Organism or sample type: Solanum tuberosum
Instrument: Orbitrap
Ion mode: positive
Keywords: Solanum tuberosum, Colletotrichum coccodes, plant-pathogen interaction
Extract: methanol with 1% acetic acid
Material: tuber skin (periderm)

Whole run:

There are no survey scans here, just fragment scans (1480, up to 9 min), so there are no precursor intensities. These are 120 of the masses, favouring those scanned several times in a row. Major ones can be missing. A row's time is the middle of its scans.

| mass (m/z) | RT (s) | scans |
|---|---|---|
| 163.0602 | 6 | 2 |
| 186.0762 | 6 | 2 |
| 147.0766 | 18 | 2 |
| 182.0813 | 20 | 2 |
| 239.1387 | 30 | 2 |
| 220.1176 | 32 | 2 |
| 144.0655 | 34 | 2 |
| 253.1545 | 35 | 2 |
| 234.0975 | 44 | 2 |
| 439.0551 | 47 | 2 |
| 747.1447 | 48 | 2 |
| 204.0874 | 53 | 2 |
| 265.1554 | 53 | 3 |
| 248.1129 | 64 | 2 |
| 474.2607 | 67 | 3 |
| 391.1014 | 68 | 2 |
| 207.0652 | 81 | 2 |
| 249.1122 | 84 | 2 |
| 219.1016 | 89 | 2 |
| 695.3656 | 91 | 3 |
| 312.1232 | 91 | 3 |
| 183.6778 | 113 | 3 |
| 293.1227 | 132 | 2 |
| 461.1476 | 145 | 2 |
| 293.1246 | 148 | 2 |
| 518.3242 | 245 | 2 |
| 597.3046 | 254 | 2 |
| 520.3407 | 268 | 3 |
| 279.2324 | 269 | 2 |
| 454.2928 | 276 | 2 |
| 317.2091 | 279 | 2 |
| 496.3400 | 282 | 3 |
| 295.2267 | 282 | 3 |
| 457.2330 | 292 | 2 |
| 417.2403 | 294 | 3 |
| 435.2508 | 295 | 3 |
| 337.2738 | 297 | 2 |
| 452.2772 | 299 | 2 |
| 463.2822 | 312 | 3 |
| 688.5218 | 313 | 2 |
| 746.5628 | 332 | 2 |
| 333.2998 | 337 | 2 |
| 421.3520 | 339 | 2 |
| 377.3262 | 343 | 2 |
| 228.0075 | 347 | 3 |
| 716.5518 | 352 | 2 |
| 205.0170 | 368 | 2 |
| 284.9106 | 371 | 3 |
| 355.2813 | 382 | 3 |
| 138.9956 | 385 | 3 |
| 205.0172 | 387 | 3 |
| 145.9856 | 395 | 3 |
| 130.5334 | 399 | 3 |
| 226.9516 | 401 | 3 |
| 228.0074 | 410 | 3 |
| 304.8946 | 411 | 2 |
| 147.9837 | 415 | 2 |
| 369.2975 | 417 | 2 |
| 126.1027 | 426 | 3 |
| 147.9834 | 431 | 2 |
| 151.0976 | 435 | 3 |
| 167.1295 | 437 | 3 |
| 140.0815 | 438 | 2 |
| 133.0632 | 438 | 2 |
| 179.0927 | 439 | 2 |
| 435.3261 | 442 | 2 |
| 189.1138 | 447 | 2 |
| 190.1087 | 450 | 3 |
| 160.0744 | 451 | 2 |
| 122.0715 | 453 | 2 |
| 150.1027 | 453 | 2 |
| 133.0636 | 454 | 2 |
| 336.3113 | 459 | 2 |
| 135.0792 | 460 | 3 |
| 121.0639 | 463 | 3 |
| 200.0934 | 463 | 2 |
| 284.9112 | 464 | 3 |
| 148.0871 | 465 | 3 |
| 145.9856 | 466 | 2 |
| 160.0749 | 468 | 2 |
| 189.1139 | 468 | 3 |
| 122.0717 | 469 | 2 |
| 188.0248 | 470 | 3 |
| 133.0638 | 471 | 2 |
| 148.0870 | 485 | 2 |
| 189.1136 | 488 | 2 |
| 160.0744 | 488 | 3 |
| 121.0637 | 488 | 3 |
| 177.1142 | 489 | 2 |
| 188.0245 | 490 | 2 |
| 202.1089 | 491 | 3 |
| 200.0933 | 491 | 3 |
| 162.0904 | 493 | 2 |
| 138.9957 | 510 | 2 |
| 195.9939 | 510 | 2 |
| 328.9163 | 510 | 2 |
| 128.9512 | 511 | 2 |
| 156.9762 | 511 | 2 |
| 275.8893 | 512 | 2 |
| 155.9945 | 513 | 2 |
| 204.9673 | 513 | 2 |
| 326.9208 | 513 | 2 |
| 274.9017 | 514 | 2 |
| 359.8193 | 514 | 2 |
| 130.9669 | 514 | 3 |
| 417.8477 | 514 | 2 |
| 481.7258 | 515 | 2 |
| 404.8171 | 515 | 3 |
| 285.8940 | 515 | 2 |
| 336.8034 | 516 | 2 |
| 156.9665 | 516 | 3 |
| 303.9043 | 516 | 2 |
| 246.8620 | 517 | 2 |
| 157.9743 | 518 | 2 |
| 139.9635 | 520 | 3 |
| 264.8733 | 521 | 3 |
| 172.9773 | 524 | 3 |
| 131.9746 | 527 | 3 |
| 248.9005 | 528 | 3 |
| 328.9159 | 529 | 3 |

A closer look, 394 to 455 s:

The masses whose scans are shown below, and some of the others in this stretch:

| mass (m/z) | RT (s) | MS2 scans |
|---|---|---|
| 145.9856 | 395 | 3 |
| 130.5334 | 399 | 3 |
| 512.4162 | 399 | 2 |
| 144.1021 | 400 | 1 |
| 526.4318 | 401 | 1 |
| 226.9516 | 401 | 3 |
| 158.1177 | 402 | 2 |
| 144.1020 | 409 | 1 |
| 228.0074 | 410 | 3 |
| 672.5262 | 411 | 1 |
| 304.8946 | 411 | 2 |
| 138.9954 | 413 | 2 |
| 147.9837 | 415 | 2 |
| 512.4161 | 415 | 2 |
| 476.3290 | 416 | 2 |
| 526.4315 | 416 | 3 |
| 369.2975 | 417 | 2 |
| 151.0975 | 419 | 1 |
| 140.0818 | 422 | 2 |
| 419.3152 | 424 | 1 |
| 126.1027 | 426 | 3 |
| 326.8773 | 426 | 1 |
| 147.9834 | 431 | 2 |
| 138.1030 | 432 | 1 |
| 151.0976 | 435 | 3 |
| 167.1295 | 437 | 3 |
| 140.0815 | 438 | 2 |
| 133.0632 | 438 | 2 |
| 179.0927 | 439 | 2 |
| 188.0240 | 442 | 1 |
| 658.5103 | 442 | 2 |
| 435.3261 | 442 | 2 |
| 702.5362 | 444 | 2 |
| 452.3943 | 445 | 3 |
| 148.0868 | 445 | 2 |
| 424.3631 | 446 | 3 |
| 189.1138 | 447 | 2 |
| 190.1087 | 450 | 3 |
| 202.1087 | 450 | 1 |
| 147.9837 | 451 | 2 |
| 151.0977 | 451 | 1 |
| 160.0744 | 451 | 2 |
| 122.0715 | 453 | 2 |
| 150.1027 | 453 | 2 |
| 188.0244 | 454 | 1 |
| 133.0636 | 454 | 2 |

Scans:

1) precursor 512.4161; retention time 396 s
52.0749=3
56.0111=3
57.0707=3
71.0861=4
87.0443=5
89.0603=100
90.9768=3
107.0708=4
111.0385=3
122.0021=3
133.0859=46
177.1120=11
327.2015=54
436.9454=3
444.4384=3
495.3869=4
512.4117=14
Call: C26H58NO8+; most likely C26H54O8 as [M+NH4]+. No structure assigned. Likely class: Organooxygen compounds.
Assigned peaks: 87.0443 C4H7O2+; 89.0603 C4H9O2+; 107.0708 C4H11O3+; 133.0859 C6H13O3+; 177.1120 C8H17O4+; 327.2015 C14H31O8+; 512.4117 precursor

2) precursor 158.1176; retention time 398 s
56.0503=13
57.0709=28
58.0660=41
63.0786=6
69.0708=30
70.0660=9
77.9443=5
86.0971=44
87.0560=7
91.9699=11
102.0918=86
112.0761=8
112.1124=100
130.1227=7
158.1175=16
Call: C8H16NO2+; most likely C8H15NO2 as [M+H]+. No structure assigned.
Assigned peaks: 56.0503 C3H6N+; 57.0709 C4H9+; 58.0660 C3H8N+; 69.0708 C5H9+ (loss of C3H7NO2); 70.0660 C4H8N+ (loss of C4H8O2); 86.0971 C5H12N+ (loss of C3H4O2); 102.0918 C5H12NO+ (loss of C3H4O); 112.0761 C6H10NO+ (loss of C2H6O); 112.1124 C7H14N+ (loss of CH2O2); 130.1227 C7H16NO+ (loss of CO); 158.1175 precursor

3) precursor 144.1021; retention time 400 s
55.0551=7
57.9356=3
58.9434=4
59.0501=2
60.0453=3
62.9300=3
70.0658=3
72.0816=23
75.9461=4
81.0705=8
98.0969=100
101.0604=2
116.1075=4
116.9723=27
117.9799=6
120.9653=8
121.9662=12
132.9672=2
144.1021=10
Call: Composition C7H14NO2+; not identified further.
Assigned peaks: 55.0551 C4H7+ (loss of C3H7NO2); 72.0816 C4H10N+ (loss of C3H4O2); 81.0705 C6H9+ (loss of CH5NO2); 98.0969 C6H12N+ (loss of CH2O2); 144.1021 precursor

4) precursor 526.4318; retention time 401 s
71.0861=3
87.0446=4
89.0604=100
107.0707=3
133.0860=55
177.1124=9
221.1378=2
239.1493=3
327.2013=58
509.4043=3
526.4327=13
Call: C27H60NO8+; most likely C27H56O8 as [M+NH4]+. No structure assigned.
Structure candidates for C27H56O8 [M+NH4]+, most likely first: CCCCCCCCCCCCCOCCOCCOCCOCCOCCOCCOCCO (0.19); CCCCCCCCCCCC(C)OCCOCCOCCOCCOCCOCCOCCO (in silico) (0.10); something else (0.71)
Assigned peaks: 87.0446 C4H7O2+; 327.2013 C14H31O8+; 526.4327 precursor

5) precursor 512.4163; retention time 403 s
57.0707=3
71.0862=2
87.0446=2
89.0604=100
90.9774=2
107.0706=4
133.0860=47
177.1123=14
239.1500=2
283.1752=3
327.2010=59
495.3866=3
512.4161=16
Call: C26H58NO8+; most likely C26H54O8 as [M+NH4]+. No structure assigned. Likely class: Organooxygen compounds.
Assigned peaks: 89.0604 C4H9O2+; 107.0706 C4H11O3+; 133.0860 C6H13O3+; 177.1123 C8H17O4+; 327.2010 C14H31O8+; 512.4161 precursor

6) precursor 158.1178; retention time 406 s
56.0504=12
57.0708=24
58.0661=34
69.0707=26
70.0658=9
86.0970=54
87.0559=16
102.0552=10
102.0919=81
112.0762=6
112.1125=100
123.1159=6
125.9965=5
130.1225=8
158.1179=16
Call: C8H16NO2+; most likely C8H15NO2 as [M+H]+. No structure assigned.
Assigned peaks: 56.0504 C3H6N+; 57.0708 C4H9+; 58.0661 C3H8N+; 69.0707 C5H9+ (loss of C3H7NO2); 70.0658 C4H8N+ (loss of C4H8O2); 86.0970 C5H12N+ (loss of C3H4O2); 102.0552 C4H8NO2+ (loss of C4H8); 102.0919 C5H12NO+ (loss of C3H4O); 112.0762 C6H10NO+ (loss of C2H6O); 112.1125 C7H14N+ (loss of CH2O2); 130.1225 C7H16NO+ (loss of CO); 158.1179 precursor

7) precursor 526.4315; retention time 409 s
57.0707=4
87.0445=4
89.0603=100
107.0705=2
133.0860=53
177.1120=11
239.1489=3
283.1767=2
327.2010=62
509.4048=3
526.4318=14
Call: C27H60NO8+; most likely C27H56O8 as [M+NH4]+. No structure assigned. Likely class: Organooxygen compounds.
Structure candidates for C27H56O8 [M+NH4]+, most likely first: CCCCCCCCCCCCCOCCOCCOCCOCCOCCOCCOCCO (0.19); CCCCCCCCCCCC(C)OCCOCCOCCOCCOCCOCCOCCO (in silico) (0.10); something else (0.71)
Assigned peaks: 327.2010 C14H31O8+; 526.4318 precursor

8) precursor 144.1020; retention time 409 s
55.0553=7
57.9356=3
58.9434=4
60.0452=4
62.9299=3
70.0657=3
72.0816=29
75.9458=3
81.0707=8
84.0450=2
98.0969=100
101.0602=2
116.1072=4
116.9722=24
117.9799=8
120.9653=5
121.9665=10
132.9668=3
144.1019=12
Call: Composition C7H14NO2+; not identified further. Likely class: Carboxylic acids and derivatives.
Assigned peaks: 55.0553 C4H7+ (loss of C3H7NO2); 72.0816 C4H10N+ (loss of C3H4O2); 81.0707 C6H9+ (loss of CH5NO2); 98.0969 C6H12N+ (loss of CH2O2); 144.1019 precursor

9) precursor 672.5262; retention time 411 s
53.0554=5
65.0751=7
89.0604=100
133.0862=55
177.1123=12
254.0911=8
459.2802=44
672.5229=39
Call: C34H74NO11+; most likely C34H70O11 as [M+NH4]+. No structure assigned. Likely class: Organooxygen compounds.
Structure candidates for C34H70O11 [M+NH4]+, most likely first: CCCCCCCCCCCCCCOCCOCCOCCOCCOCCOCCOCCOCCOCCOCCO (0.28); CCCCCCCCCCCCC(C)OCCOCCOCCOCCOCCOCCOCCOCCOCCOCCO (in silico) (0.05); something else (0.67)
Assigned peaks: 89.0604 C4H9O2+; 133.0862 C6H13O3+; 177.1123 C8H17O4+; 459.2802 C20H43O11+; 672.5229 precursor

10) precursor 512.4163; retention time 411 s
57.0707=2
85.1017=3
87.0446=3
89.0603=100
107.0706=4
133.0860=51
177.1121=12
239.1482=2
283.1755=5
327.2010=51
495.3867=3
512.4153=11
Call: C26H58NO8+; most likely C26H54O8 as [M+NH4]+. No structure assigned. Likely class: Organooxygen compounds.
Assigned peaks: 89.0603 C4H9O2+; 133.0860 C6H13O3+; 177.1121 C8H17O4+; 283.1755 C12H27O7+; 327.2010 C14H31O8+; 512.4153 precursor

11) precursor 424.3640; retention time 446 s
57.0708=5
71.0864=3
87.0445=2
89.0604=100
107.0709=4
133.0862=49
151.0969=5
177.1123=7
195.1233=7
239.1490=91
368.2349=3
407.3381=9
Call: Likely Laureth-5, CCCCCCCCCCCCOCCOCCOCCOCCOCCO or a close isomer (C22H46O6, [M+NH4]+). Likely class: Organooxygen compounds.
Structure candidates for C22H46O6 [M+NH4]+, most likely first: Laureth-5, CCCCCCCCCCCCOCCOCCOCCOCCOCCO (0.49); CCCCCCCCCCC(C)OCCOCCOCCOCCOCCO (0.17); CCCCCCCCCC(CC)OCCOCCOCCOCCOCCO (0.09); CCCCCCCC(CCCC)OCCOCCOCCOCCOCCO (0.04); something else (0.21)
Assigned peaks: 57.0708 C4H9+; 107.0709 C4H11O3+; 151.0969 C6H15O4+; 195.1233 C8H19O5+; 239.1490 C10H23O6+; 407.3381 C22H47O6+ (loss of NH3)

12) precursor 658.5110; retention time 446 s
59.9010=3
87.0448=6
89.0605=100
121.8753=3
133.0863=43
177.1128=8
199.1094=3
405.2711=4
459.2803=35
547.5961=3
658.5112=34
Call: C33H72NO11+; most likely C33H68O11 as [M+NH4]+. No structure assigned. Likely class: Organooxygen compounds.
Structure candidates for C33H68O11 [M+NH4]+, most likely first: C13-Alcohol-10-ethoxylate, CCCCCCCCCCCCCOCCOCCOCCOCCOCCOCCOCCOCCOCCOCCO (0.23); CCCCCCCCCCCC(C)OCCOCCOCCOCCOCCOCCOCCOCCOCCOCCO (0.20); CC(C)CCCCCCCCCCOCCOCCOCCOCCOCCOCCOCCOCCOCCOCCO (0.05); something else (0.52)
Assigned peaks: 87.0448 C4H7O2+; 89.0605 C4H9O2+; 133.0863 C6H13O3+; 177.1128 C8H17O4+; 459.2803 C20H43O11+; 658.5112 precursor

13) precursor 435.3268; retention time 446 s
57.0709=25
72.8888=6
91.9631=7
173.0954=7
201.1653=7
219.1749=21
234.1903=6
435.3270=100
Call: Tentative composition C30H43O2+.
Structure candidates for C30H42O2 [M+H]+, most likely first: CC(C)(C)C1=CC(=CC=C2C=C(C(C)(C)C)C(=O)C(C(C)(C)C)=C2)C=C(C(C)(C)C)C1=O (0.17); something else (0.83)
Assigned peaks: 57.0709 C4H9+; 173.0954 C12H13O+; 201.1653 C15H21+; 219.1749 C15H23O+; 435.3270 precursor

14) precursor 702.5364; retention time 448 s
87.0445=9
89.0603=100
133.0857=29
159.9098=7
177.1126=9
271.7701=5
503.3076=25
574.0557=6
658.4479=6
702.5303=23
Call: Tentative composition C35H76NO12+.
Structure candidates for C35H72O12 [M+NH4]+, most likely first: CCCCCCCCCCCCCOCCOCCOCCOCCOCCOCCOCCOCCOCCOCCOCCO (0.41); something else (0.59)
Assigned peaks: 87.0445 C4H7O2+; 89.0603 C4H9O2+; 133.0857 C6H13O3+; 177.1126 C8H17O4+; 503.3076 C22H47O12+; 702.5303 precursor

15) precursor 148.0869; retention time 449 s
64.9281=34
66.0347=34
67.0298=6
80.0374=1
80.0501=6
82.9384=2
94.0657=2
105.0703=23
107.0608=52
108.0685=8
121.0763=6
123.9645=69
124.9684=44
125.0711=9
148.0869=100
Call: Composition C8H10N3+; not identified further.

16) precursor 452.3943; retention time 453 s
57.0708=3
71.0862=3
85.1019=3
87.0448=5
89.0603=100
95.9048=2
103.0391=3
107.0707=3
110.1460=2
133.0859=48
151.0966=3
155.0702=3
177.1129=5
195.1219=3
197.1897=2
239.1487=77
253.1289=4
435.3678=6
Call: Likely CCCCCCCCCCCCCCOCCOCCOCCOCCOCCO or a close isomer (C24H50O6, [M+NH4]+). Likely class: Organooxygen compounds.
Assigned peaks: 87.0448 C4H7O2+; 239.1487 C10H23O6+; 435.3678 C24H51O6+ (loss of NH3)

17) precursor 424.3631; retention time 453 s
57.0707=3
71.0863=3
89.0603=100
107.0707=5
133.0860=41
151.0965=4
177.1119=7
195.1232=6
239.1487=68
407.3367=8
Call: Likely Laureth-5, CCCCCCCCCCCCOCCOCCOCCOCCOCCO or a close isomer (C22H46O6, [M+NH4]+).
Structure candidates for C22H46O6 [M+NH4]+, most likely first: Laureth-5, CCCCCCCCCCCCOCCOCCOCCOCCOCCO (0.49); CCCCCCCCCCC(C)OCCOCCOCCOCCOCCO (0.17); CCCCCCCCCC(CC)OCCOCCOCCOCCOCCO (0.09); CCCCCCCC(CCCC)OCCOCCOCCOCCOCCO (0.04); something else (0.21)
Assigned peaks: 107.0707 C4H11O3+; 195.1232 C8H19O5+; 239.1487 C10H23O6+; 407.3367 C22H47O6+ (loss of NH3)

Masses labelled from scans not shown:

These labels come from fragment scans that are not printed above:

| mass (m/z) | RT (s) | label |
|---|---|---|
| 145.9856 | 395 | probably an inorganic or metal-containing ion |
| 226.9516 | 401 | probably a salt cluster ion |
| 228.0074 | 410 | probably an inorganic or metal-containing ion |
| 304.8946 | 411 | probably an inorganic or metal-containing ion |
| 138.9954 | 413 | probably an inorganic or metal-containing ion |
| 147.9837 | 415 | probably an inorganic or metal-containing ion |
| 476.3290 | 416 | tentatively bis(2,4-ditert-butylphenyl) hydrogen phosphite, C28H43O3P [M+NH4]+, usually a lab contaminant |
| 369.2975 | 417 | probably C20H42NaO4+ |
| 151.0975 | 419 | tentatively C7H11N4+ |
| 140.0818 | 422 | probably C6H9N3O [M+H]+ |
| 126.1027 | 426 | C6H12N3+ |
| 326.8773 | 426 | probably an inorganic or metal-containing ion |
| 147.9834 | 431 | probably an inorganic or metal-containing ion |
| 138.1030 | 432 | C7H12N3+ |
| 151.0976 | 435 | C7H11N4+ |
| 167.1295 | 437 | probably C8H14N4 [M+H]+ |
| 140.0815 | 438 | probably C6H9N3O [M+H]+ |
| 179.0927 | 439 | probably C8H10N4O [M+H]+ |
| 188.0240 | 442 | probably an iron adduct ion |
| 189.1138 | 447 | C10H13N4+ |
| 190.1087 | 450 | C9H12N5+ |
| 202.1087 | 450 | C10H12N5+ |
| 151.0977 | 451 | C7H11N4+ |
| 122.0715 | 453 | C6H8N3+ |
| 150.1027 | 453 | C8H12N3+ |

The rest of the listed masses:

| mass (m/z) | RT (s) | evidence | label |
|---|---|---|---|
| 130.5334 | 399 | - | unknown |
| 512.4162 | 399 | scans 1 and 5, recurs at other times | probably C26H54O8 [M+NH4]+ (perhaps background, or a peak's tail) |
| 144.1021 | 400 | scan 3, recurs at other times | C7H14NO2+ (perhaps background, or a peak's tail) |
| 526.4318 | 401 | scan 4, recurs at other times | probably C27H56O8 [M+NH4]+ (perhaps background, or a peak's tail) |
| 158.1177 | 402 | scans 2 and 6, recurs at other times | probably C8H15NO2 [M+H]+ (perhaps background, or a peak's tail) |
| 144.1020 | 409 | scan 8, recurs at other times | C7H14NO2+ (perhaps background, or a peak's tail) |
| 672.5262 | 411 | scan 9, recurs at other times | probably C34H70O11 [M+NH4]+ (perhaps background, or a peak's tail) |
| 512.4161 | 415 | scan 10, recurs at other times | probably C26H54O8 [M+NH4]+ (perhaps background, or a peak's tail) |
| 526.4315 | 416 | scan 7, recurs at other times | probably C27H56O8 [M+NH4]+ (perhaps background, or a peak's tail) |
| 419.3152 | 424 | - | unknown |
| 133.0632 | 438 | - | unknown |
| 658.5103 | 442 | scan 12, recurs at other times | probably C33H68O11 [M+NH4]+ (perhaps background, or a peak's tail) |
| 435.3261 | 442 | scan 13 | tentatively C30H43O2+ |
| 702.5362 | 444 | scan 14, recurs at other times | tentatively C35H76NO12+ (perhaps background, or a peak's tail) |
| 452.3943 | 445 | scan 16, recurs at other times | likely CCCCCCCCCCCCCCOCCOCCOCCOCCOCCO or an isomer, C24H50O6 [M+NH4]+, usually a lab contaminant (perhaps background, or a peak's tail) |
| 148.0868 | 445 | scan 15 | probably C8H10N3+ |
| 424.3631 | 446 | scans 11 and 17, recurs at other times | likely Laureth-5 or an isomer, C22H46O6 [M+NH4]+, usually a lab contaminant (perhaps background, or a peak's tail) |
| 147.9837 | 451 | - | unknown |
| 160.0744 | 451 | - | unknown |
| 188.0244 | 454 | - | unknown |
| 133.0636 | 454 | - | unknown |